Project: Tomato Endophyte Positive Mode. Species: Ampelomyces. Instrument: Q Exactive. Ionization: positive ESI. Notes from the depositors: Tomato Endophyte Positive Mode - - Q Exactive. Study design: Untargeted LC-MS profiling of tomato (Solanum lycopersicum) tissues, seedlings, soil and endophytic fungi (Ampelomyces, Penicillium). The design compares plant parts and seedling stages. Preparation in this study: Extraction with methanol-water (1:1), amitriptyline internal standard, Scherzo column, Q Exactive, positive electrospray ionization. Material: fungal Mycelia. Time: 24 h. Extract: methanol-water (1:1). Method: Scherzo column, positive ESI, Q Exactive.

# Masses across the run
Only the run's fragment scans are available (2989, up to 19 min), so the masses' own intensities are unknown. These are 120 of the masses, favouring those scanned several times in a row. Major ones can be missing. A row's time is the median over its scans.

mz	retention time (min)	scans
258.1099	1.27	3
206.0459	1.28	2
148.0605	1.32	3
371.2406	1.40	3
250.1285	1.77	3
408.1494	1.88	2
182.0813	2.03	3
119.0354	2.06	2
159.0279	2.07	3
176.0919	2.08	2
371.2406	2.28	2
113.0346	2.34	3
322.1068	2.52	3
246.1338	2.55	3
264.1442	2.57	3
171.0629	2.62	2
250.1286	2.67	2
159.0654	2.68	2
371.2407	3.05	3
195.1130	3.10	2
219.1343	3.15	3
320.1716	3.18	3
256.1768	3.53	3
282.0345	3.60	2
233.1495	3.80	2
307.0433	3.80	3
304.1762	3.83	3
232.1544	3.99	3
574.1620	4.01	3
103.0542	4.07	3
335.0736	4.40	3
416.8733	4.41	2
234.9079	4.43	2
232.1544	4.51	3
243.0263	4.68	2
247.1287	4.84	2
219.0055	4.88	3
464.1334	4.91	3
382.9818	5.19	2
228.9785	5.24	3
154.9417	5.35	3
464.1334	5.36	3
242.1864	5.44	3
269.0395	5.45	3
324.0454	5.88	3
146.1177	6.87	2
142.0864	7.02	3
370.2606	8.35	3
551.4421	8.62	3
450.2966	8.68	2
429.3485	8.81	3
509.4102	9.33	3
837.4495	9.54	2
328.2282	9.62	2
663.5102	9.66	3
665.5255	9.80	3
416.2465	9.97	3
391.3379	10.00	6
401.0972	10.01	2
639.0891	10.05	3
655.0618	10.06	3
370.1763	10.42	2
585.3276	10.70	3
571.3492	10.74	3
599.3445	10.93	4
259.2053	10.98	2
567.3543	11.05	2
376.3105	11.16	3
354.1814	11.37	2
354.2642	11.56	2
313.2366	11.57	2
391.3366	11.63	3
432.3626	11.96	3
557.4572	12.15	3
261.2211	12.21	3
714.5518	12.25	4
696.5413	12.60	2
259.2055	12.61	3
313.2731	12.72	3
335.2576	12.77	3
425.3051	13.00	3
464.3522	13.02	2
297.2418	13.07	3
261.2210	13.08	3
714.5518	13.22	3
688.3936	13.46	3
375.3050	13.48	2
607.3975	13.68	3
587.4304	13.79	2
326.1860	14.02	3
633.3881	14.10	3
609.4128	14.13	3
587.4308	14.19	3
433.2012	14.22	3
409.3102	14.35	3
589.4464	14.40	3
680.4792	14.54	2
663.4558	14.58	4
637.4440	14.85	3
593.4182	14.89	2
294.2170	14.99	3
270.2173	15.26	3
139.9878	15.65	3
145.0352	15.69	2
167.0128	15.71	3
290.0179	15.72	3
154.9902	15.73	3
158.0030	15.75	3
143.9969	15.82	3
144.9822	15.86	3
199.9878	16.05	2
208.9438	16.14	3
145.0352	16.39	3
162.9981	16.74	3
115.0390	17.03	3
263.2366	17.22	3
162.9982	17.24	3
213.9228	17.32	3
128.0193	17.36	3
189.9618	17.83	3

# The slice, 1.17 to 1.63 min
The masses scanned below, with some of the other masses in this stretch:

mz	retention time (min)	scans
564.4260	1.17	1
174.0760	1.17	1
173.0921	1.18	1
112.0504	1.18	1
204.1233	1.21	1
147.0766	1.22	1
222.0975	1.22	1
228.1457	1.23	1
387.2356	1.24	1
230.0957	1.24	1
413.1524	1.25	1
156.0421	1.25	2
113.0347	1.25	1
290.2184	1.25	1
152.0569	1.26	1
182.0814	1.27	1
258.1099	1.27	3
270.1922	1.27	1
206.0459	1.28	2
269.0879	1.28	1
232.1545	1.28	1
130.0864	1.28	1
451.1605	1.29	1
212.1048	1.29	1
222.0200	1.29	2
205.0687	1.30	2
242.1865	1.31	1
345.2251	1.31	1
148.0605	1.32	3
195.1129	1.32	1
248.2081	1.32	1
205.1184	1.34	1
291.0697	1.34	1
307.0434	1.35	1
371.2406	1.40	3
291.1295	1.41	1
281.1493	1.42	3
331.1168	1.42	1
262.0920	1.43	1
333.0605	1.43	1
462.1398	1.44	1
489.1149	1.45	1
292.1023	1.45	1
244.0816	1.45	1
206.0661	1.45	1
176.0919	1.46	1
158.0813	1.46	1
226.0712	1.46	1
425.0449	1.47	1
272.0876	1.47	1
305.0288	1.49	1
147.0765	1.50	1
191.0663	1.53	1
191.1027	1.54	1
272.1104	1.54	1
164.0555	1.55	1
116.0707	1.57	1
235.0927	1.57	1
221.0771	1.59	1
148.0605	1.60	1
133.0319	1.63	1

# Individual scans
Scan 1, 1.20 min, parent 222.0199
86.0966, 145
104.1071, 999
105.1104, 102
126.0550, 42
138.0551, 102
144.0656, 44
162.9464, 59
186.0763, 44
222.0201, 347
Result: Best ion formula, uncertain: C5H13KNO4S+. This ion alone may not settle the call. Some main peaks are unassigned, so the spectrum may be mixed.

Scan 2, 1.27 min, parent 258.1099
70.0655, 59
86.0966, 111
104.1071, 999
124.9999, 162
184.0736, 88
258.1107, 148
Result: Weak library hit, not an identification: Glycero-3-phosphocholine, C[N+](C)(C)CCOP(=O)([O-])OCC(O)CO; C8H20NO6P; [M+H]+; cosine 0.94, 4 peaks. Tentative formulas, best first: C8H21NO6P+ 0.65; C10H21KNO4+ 0.16; C13H17NNaO3+ 0.10. Under C8H21NO6P+: assigned ions: 184.0736 C5H15NO4P+, 124.9999 C2H6O4P+, 104.1071 C5H14NO+, 86.0966 C5H12N+, 70.0655 C4H8N+.

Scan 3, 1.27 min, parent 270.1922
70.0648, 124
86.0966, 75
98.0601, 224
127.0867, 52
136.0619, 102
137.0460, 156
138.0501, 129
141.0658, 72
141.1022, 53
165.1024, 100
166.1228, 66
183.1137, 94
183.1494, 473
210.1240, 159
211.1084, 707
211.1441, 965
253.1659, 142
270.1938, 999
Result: [M+H]+ of C12H23N5O2; a weak lead is cyclo(L-Leu-Arg), CC(C)CC1NC(=O)C(CCCNC(=N)N)NC1=O or something close to it. Estimated probability 0.54. Likely class: Carboxylic acids and derivatives.
Fragment ions:
70.0648 = C4H8N+
86.0966 = C5H12N+
98.0601 = C5H8NO+
127.0867 = C6H11N2O+
136.0619 = C5H6N5+
137.0460 = C5H5N4O+
141.0658 = C6H9N2O2+
141.1022 = C7H13N2O+
165.1024 = C9H13N2O+
166.1228 = C10H16NO+
183.1137 = C9H15N2O2+ loss of C3H9N3
183.1494 = C10H19N2O+ loss of C2H5N3O
210.1240 = C10H16N3O2+ loss of C2H8N2
211.1441 = C11H19N2O2+ loss of CH5N3
253.1659 = C12H21N4O2+ loss of NH3
270.1938 = C12H24N5O2+ precursor

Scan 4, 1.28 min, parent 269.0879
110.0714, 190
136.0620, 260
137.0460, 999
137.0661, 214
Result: [M+H]+ of C10H12N4O5, probably Inosine, O=c1nc[nH]c2c1ncn2C1OC(CO)C(O)C1O. Estimated probability 0.84. Likely class: Purine nucleosides.
Candidates for C10H12N4O5 [M+H]+, with the chance of each:
84% Inosine, O=c1nc[nH]c2c1ncn2C1OC(CO)C(O)C1O
7% Allopurinol riboside, OCC1OC(n2ncc3c(O)ncnc32)C(O)C1O
9% none of these
Fragment ions:
110.0714 = C5H8N3+
137.0460 = C5H5N4O+ from *n1cnc2c(=O)nc[nH]c21

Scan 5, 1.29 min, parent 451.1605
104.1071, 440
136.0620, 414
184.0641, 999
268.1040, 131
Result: Small ions: 136.0620 C5H6N5+, 104.1071 C5H14NO+. Possible markers: 136.0620 (protonated adenine), 104.1071 (choline).

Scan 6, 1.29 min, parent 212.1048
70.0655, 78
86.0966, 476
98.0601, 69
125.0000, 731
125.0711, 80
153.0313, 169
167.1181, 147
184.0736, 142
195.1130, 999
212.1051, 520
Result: C7H19NO4P+; most likely C7H19NO4P as [M]+. No structure assigned. Estimated probability 0.71.
Candidates for C7H19NO4P [M]+, with the chance of each:
49% 2-[ethoxy(hydroxy)phosphoryl]oxyethyl-trimethylazanium, CCOP(=O)(O)OCC[N+](C)(C)C
3% 2-dimethoxyphosphoryloxyethyl(trimethyl)azanium, COP(=O)(OC)OCC[N+](C)(C)C
48% none of these
Fragment ions:
70.0655 = C4H8N+
86.0966 = C5H12N+
98.0601 = C5H8NO+
125.0000 = C2H6O4P+ loss of C5H13N
153.0313 = C4H10O4P+ loss of C3H9N
184.0736 = C5H15NO4P+ loss of C2H4
212.1051 = C7H19NO4P+ precursor

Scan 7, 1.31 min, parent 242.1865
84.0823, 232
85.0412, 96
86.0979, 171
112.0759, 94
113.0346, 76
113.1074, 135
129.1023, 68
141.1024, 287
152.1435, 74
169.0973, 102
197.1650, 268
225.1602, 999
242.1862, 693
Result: C12H24N3O2+; most likely C12H23N3O2 as [M+H]+. No structure assigned. Estimated probability 0.71.
Candidates for C12H23N3O2 [M+H]+, with the chance of each:
22% 3-(4-aminobutyl)-6-(2-methylpropyl)piperazine-2,5-dione, CC(C)CC1NC(=O)C(CCCCN)NC1=O
10% 3-(4-aminobutyl)-6-[(2S)-butan-2-yl]piperazine-2,5-dione, CCC(C)C1NC(=O)C(CCCCN)NC1=O (in silico)
68% none of these
Fragment ions:
112.0759 = C6H10NO+
113.0346 = C4H5N2O2+
113.1074 = C6H13N2+
129.1023 = C6H13N2O+
141.1024 = C7H13N2O+
152.1435 = C10H18N+ loss of C2H6N2O2
169.0973 = C8H13N2O2+ loss of C4H11N
197.1650 = C11H21N2O+ loss of CH3NO
225.1602 = C12H21N2O2+ loss of NH3
242.1862 = C12H24N3O2+ precursor

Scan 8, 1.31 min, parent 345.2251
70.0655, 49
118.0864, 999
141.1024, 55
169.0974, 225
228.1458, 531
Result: C14H29N6O4+; most likely C14H28N6O4 as [M+H]+. No structure assigned. This scan alone may not settle the call. Estimated probability 0.81.
Fragment ions:
70.0655 = C4H8N+
118.0864 = C5H12NO2+
141.1024 = C7H13N2O+
169.0974 = C8H13N2O2+
228.1458 = C9H18N5O2+

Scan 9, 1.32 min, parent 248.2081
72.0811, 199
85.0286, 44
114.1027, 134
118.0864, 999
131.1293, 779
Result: Tentative formulas, best first: C10H26N5O2+ 0.68. Top candidate: [M+H]+ of C10H25N5O2. Under C10H26N5O2+: fragments: 131.1293 C5H15N4+, 118.0864 C5H12NO2+, 114.1027 C5H12N3+, 85.0286 C4H5O2+, 72.0811 C4H10N+.

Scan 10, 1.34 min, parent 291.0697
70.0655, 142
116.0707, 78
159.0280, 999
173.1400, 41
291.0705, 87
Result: Comes out with scan 4, and together they fit one molecule, C10H12N4O5, as [M+H]+ there and [M+Na]+ here. [M+Na]+ of C10H12N4O5; a weak lead is Inosine, O=c1nc[nH]c2c1ncn2C1OC(CO)C(O)C1O or something close to it. Estimated probability 0.63. Likely class: Purine nucleosides.
Candidates for C10H12N4O5 [M+Na]+, with the chance of each:
43% Inosine, O=c1nc[nH]c2c1ncn2C1OC(CO)C(O)C1O
4% O=C1N=CN=C2C1C=NN2C1OC(CO)C(O)C1O
3% 2-(hydroxymethyl)-5-(7H-purin-6-yloxy)oxolane-3,4-diol, OCC1OC(Oc2ncnc3nc[nH]c23)C(O)C1O
50% none of these
Fragment ions:
70.0655 = C4H8N+
116.0707 = C5H10NO2+
159.0280 = C5H4N4NaO+
291.0705 = C10H12N4NaO5+ precursor

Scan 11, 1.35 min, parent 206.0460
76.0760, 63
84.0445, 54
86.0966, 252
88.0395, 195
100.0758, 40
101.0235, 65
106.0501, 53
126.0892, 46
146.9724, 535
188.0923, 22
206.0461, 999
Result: C5H13NNaO4S+; most likely C5H13NO4S as [M+Na]+. No structure assigned. Estimated probability 0.72. Likely class: Organic sulfuric acids and derivatives.
Candidates for C5H13NO4S [M+Na]+, with the chance of each:
46% choline sulfate, C[N+](C)(C)CCOS(=O)(=O)[O-]
54% none of these
Fragment ions:
76.0760 = C3H10NO+
84.0445 = C4H6NO+
86.0966 = C5H12N+
88.0395 = C3H6NO2+
100.0758 = C5H10NO+
101.0235 = C4H5O3+
106.0501 = C3H8NO3+ loss of C2H5NaOS
126.0892 = C5H13NNaO+ loss of SO3
146.9724 = C2H4NaO4S+ loss of C3H9N
206.0461 = C5H13NNaO4S+ precursor

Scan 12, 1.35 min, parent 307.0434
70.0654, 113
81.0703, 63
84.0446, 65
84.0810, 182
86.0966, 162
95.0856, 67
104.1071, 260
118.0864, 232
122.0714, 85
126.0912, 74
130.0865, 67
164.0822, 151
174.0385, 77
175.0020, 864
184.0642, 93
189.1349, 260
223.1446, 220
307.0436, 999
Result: Appears at about the same time as scan 4, and the two masses fit one molecule, C10H12N4O5, as [M+H]+ there and [M+K]+ here. [M+K]+ of C10H12N4O5; best candidate, uncertain: Inosine, O=c1nc[nH]c2c1ncn2C1OC(CO)C(O)C1O. This ion alone may not settle the call. Estimated probability 0.64.
Fragment ions:
70.0654 = C4H8N+
81.0703 = C6H9+
84.0446 = C4H6NO+
84.0810 = C5H10N+
95.0856 = C7H11+
122.0714 = C6H8N3+
126.0912 = C7H12NO+
164.0822 = C8H10N3O+
175.0020 = C5H4KN4O+
307.0436 = C10H12KN4O5+ precursor

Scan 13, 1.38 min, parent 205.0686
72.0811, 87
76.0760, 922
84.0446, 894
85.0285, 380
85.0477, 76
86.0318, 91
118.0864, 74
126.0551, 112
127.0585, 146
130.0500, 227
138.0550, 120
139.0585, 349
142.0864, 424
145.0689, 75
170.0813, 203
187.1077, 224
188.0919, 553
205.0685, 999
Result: Best ion formula, uncertain: C6H14NaO6+. This scan alone may not settle the call. Some main peaks are unassigned, so the spectrum may be mixed.

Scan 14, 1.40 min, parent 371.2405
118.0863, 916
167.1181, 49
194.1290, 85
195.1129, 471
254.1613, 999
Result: Small ions: 118.0863 C5H12NO2+.

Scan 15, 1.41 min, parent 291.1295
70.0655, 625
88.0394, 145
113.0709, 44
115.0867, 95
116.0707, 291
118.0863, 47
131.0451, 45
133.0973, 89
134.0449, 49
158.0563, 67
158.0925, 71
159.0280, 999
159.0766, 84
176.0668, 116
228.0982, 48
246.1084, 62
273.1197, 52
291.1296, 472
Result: [M+H]+ of C10H18N4O6, probably Argininosuccinic acid, N=C(NCCCC(N)C(=O)O)NC(CC(=O)O)C(=O)O. Estimated probability 0.84. Likely class: Carboxylic acids and derivatives.
Candidates for C10H18N4O6 [M+H]+, with the chance of each:
87% Argininosuccinic acid, N=C(NCCCC(N)C(=O)O)NC(CC(=O)O)C(=O)O
13% none of these
Fragment ions:
70.0655 = C4H8N+
88.0394 = C3H6NO2+
113.0709 = C5H9N2O+
115.0867 = C5H11N2O+
116.0707 = C5H10NO2+ from *CCCC(N)C(=O)O
118.0863 = C5H12NO2+ from *CCCC(N)C(=O)O
131.0451 = C4H7N2O3+
133.0973 = C5H13N2O2+ from *NCCCC(N)C(=O)O
134.0449 = C4H8NO4+ from *NC(CC(=O)O)C(=O)O
158.0563 = C5H8N3O3+
158.0925 = C6H12N3O2+ from *C(=N)NCCCC(N)C(=O)O
159.0766 = C6H11N2O3+
176.0668 = C5H10N3O4+ from *NC(=N)NC(CC(=O)O)C(=O)O
228.0982 = C9H14N3O4+ loss of CH5NO2
246.1084 = C9H16N3O5+ loss of CH3NO
273.1197 = C10H17N4O5+ loss of H2O
291.1296 = C10H19N4O6+ precursor

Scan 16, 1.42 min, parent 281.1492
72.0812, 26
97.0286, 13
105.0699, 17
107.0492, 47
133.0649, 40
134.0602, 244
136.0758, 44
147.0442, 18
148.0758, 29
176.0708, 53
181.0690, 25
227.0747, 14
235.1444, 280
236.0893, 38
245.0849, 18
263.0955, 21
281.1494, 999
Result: Best ion formula, uncertain: C14H21N2O4+. Estimated probability 0.90. Likely class: Carboxylic acids and derivatives.
Candidates for C14H20N2O4 [M+H]+, with the chance of each:
8% CCC(C)C(N=Cc1c(CO)cnc(C)c1O)C(=O)O
3% Val-Tyr, CC(C)C(N)C(=O)NC(Cc1ccc(O)cc1)C(=O)O
89% none of these
Fragment ions:
72.0812 = C4H10N+
97.0286 = C5H5O2+
105.0699 = C8H9+
107.0492 = C7H7O+
133.0649 = C9H9O+
134.0602 = C8H8NO+
136.0758 = C8H10NO+
147.0442 = C9H7O2+
148.0758 = C9H10NO+
176.0708 = C10H10NO2+
235.1444 = C13H19N2O2+ loss of CH2O2
281.1494 = C14H21N2O4+ precursor

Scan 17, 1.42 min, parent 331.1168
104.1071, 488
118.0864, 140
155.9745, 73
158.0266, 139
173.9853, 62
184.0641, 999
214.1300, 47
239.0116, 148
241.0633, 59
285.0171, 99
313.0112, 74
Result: Small ions: 118.0864 C5H12NO2+, 104.1071 C5H14NO+. Possible markers: 104.1071 (choline).

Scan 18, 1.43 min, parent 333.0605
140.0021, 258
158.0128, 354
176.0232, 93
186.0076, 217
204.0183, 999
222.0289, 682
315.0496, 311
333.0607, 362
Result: Likely metal adduct ion. Estimated probability 0.72.

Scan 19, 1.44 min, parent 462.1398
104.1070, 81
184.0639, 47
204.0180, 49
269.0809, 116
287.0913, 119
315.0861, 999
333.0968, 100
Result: Losses from the precursor: C5H7NO3 to 333.0968. Small ions: 104.1070 C5H14NO+.

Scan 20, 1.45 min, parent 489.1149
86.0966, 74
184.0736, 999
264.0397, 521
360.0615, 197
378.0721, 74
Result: [M+H]+, C14H26N4O11P2, C[N+](C)(C)CCOP(=O)(O)OP(=O)([O-])OCC1OC(n2ccc(=N)nc2O)C(O)C1O, Citicoline [level 2]. Belongs to Nucleosides, nucleotides, and analogues / Pyrimidine nucleotides.
Fragment ions:
86.0966 = C5H12N+
184.0736 = C5H15NO4P+ phosphocholine head group
360.0615 = C10H20NO9P2+
378.0721 = C10H22NO10P2+

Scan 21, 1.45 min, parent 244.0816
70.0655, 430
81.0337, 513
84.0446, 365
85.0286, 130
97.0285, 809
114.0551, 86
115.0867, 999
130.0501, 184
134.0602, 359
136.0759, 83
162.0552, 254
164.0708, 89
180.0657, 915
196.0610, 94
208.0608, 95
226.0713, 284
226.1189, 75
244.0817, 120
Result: The ion is C10H14NO6+. Estimated probability 0.99. Likely class: Carboxylic acids and derivatives.
Fragment ions:
70.0655 = C4H8N+
81.0337 = C5H5O+
84.0446 = C4H6NO+
85.0286 = C4H5O2+
97.0285 = C5H5O2+
114.0551 = C5H8NO2+
130.0501 = C5H8NO3+
134.0602 = C8H8NO+
136.0759 = C8H10NO+
162.0552 = C9H8NO2+
164.0708 = C9H10NO2+ loss of CH4O4
180.0657 = C9H10NO3+ loss of CH2O2 + H2O
196.0610 = C9H10NO4+ loss of CH4O2
208.0608 = C10H10NO4+ loss of 2 H2O
226.0713 = C10H12NO5+ loss of H2O
244.0817 = C10H14NO6+ precursor

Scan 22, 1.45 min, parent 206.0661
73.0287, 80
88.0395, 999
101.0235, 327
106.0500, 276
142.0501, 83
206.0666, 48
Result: [M+H]+ of C7H11NO6, probably O-succinyl-serine, NC(COC(=O)CCC(=O)O)C(=O)O. Estimated probability 0.74.
Candidates for C7H11NO6 [M+H]+, with the chance of each:
74% O-succinyl-serine, NC(COC(=O)CCC(=O)O)C(=O)O
26% none of these
Fragment ions:
73.0287 = C3H5O2+
88.0395 = C3H6NO2+
101.0235 = C4H5O3+ from *C(=O)CCC(=O)O
106.0500 = C3H8NO3+
142.0501 = C6H8NO3+ loss of CH2O2 + H2O
206.0666 = C7H12NO6+ precursor

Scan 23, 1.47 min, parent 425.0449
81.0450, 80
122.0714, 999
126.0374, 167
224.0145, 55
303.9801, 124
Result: The ion is C12H19N4O7P2S+. Estimated probability 1.00. Likely class: Diazines.
Fragment ions:
81.0450 = C4H5N2+
122.0714 = C6H8N3+
126.0374 = C6H8NS+

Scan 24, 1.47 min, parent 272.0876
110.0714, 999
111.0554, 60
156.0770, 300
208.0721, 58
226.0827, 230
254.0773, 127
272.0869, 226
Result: [M+H]+ of C10H13N3O6; a weak lead is O=C(CC(O)C(=O)O)NC(Cc1cnc[nH]1)C(=O)O or something close to it. Estimated probability 0.53. Likely class: Carboxylic acids and derivatives.
Candidates for C10H13N3O6 [M+H]+, with the chance of each:
36% O=C(CC(O)C(=O)O)NC(Cc1cnc[nH]1)C(=O)O
10% O=C(O)CC(O)C(=O)NC(Cc1cnc[nH]1)C(=O)O (in silico)
54% none of these
Fragment ions:
110.0714 = C5H8N3+
111.0554 = C5H7N2O+
156.0770 = C6H10N3O2+
208.0721 = C9H10N3O3+ loss of CH2O2 + H2O
226.0827 = C9H12N3O4+ loss of CH2O2
254.0773 = C10H12N3O5+ loss of H2O
272.0869 = C10H14N3O6+ precursor

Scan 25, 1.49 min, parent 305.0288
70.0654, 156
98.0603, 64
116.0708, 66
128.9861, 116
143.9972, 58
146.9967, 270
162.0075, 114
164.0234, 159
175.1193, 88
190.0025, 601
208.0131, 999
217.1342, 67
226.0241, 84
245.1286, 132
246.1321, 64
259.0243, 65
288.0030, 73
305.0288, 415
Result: Likely metal adduct ion. Estimated probability 0.67.

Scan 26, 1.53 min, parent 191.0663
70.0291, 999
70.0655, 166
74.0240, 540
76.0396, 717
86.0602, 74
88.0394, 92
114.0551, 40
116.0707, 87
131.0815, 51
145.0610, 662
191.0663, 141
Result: [M+H]+ of C6H10N2O5; best candidate, uncertain: H-ASP(GLY-OH)-OH, NC(CC(=O)NCC(=O)O)C(=O)O. Estimated probability 0.55. Likely class: Carboxylic acids and derivatives.
Candidates for C6H10N2O5 [M+H]+, with the chance of each:
55% H-ASP(GLY-OH)-OH, NC(CC(=O)NCC(=O)O)C(=O)O
8% NC(CC(=O)O)C(=O)NCC(=O)O
37% none of these
Fragment ions:
70.0291 = C3H4NO+
70.0655 = C4H8N+
74.0240 = C2H4NO2+
76.0396 = C2H6NO2+
86.0602 = C4H8NO+
88.0394 = C3H6NO2+
114.0551 = C5H8NO2+ loss of CH3NO3
116.0707 = C5H10NO2+ loss of CHNO3
145.0610 = C5H9N2O3+ loss of CH2O2
191.0663 = C6H11N2O5+ precursor

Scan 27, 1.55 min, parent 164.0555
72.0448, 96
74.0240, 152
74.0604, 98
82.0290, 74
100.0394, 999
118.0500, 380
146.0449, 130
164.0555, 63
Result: The ion is C5H10NO5+. Estimated probability 1.00.
Fragment ions:
72.0448 = C3H6NO+ loss of C2H4O4
74.0240 = C2H4NO2+ loss of C3H6O3
74.0604 = C3H8NO+ loss of C2H2O4
82.0290 = C4H4NO+
100.0394 = C4H6NO2+ loss of CH2O2 + H2O
118.0500 = C4H8NO3+ loss of CH2O2
146.0449 = C5H8NO4+ loss of H2O
164.0555 = C5H10NO5+ precursor

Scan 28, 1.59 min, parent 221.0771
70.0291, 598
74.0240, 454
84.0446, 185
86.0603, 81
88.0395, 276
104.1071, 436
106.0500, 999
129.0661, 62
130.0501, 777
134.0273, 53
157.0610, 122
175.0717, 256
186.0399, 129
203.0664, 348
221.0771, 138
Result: C7H13N2O6+; most likely C7H12N2O6 as [M+H]+. No structure assigned. Estimated probability 0.98.
Candidates for C7H12N2O6 [M+H]+, with the chance of each:
37% beta-Aspartylserine, NC(CC(=O)NC(CO)C(=O)O)C(=O)O
4% Asp-Ser, NC(CC(=O)O)C(=O)NC(CO)C(=O)O
59% none of these
Fragment ions:
70.0291 = C3H4NO+
74.0240 = C2H4NO2+
84.0446 = C4H6NO+
86.0603 = C4H8NO+
88.0395 = C3H6NO2+
106.0500 = C3H8NO3+
129.0661 = C5H9N2O2+ loss of C2H4O4
130.0501 = C5H8NO3+ loss of C2H5NO3
157.0610 = C6H9N2O3+ loss of CH2O2 + H2O
175.0717 = C6H11N2O4+ loss of CH2O2
186.0399 = C7H8NO5+ loss of H2O + NH3
203.0664 = C7H11N2O5+ loss of H2O
221.0771 = C7H13N2O6+ precursor

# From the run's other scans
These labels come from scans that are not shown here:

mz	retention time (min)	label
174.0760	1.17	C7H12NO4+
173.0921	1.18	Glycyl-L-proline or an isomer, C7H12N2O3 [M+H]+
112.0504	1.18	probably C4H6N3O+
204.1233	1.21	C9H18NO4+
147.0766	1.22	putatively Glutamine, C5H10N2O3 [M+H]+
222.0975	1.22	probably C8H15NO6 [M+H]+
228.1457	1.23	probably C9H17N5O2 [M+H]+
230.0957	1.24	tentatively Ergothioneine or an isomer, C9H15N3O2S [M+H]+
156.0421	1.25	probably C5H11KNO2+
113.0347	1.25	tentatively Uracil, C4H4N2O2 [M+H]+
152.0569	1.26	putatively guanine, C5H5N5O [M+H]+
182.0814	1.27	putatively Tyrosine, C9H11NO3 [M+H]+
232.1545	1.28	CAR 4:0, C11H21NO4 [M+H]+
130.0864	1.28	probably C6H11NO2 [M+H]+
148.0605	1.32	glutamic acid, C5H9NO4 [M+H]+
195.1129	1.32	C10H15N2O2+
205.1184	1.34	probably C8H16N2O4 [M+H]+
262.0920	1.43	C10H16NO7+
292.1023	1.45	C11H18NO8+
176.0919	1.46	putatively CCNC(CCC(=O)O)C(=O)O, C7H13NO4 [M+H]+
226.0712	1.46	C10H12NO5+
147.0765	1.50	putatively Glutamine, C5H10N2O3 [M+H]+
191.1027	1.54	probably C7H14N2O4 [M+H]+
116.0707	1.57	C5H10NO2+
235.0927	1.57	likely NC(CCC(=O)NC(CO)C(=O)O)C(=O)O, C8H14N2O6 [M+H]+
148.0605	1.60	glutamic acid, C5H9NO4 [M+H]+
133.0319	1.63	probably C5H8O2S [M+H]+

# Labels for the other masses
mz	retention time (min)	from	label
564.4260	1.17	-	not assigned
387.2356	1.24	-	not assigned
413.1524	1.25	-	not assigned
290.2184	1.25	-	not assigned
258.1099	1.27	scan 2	not assigned
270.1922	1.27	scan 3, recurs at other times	tentatively cyclo(L-Leu-Arg) or an isomer, C12H23N5O2 [M+H]+ (perhaps background, or a peak's tail)
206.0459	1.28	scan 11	probably C5H13NO4S [M+Na]+
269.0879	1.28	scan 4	likely Inosine, C10H12N4O5 [M+H]+
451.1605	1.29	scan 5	not assigned
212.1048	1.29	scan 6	probably C7H19NO4P [M]+
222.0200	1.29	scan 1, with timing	probably [M+K]+ of the molecule that gives 206.0459 (C5H13NO4S)
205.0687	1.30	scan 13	tentatively C6H14NaO6+ (the spectrum may be mixed)
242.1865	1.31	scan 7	probably C12H23N3O2 [M+H]+
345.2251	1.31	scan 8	probably C14H28N6O4 [M+H]+
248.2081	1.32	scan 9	not assigned
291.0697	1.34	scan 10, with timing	probably [M+Na]+ of the molecule that gives 269.0879 (likely Inosine)
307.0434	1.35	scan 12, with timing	probably [M+K]+ of the molecule that gives 269.0879 (likely Inosine)
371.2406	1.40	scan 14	not assigned
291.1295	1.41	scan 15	likely Argininosuccinic acid, C10H18N4O6 [M+H]+
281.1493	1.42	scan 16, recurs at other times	tentatively C14H21N2O4+ (perhaps background, or a peak's tail)
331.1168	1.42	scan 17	not assigned
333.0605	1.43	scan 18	probably a metal adduct ion
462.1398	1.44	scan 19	not assigned
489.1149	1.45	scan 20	putatively Citicoline, C14H26N4O11P2 [M+H]+
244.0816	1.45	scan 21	C10H14NO6+
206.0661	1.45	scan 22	likely O-succinyl-serine, C7H11NO6 [M+H]+
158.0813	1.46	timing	probably [M+H-H2O]+ of the molecule that gives 176.0919 (putatively CCNC(CCC(=O)O)C(=O)O)
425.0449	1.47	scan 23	C12H19N4O7P2S+
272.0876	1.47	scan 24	tentatively O=C(CC(O)C(=O)O)NC(Cc1cnc[nH]1)C(=O)O or an isomer, C10H13N3O6 [M+H]+
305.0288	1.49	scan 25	probably a metal adduct ion
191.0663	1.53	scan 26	tentatively H-ASP(GLY-OH)-OH, C6H10N2O5 [M+H]+
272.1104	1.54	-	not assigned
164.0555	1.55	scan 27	C5H10NO5+
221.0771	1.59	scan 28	probably C7H12N2O6 [M+H]+

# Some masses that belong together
- At 1.28 min, 2 masses probably come from one molecule, C5H13NO4S: 206.0459 [M+Na]+ and 222.0200 [M+K]+.
- At 1.28 min, 3 masses probably come from one molecule, likely Inosine (C10H12N4O5): 269.0879 [M+H]+, 291.0697 [M+Na]+ and 307.0434 [M+K]+.
- At 1.46 min, 2 masses probably come from one molecule, putatively CCNC(CCC(=O)O)C(=O)O (C7H13NO4): 176.0919 [M+H]+ and 158.0813 [M+H-H2O]+.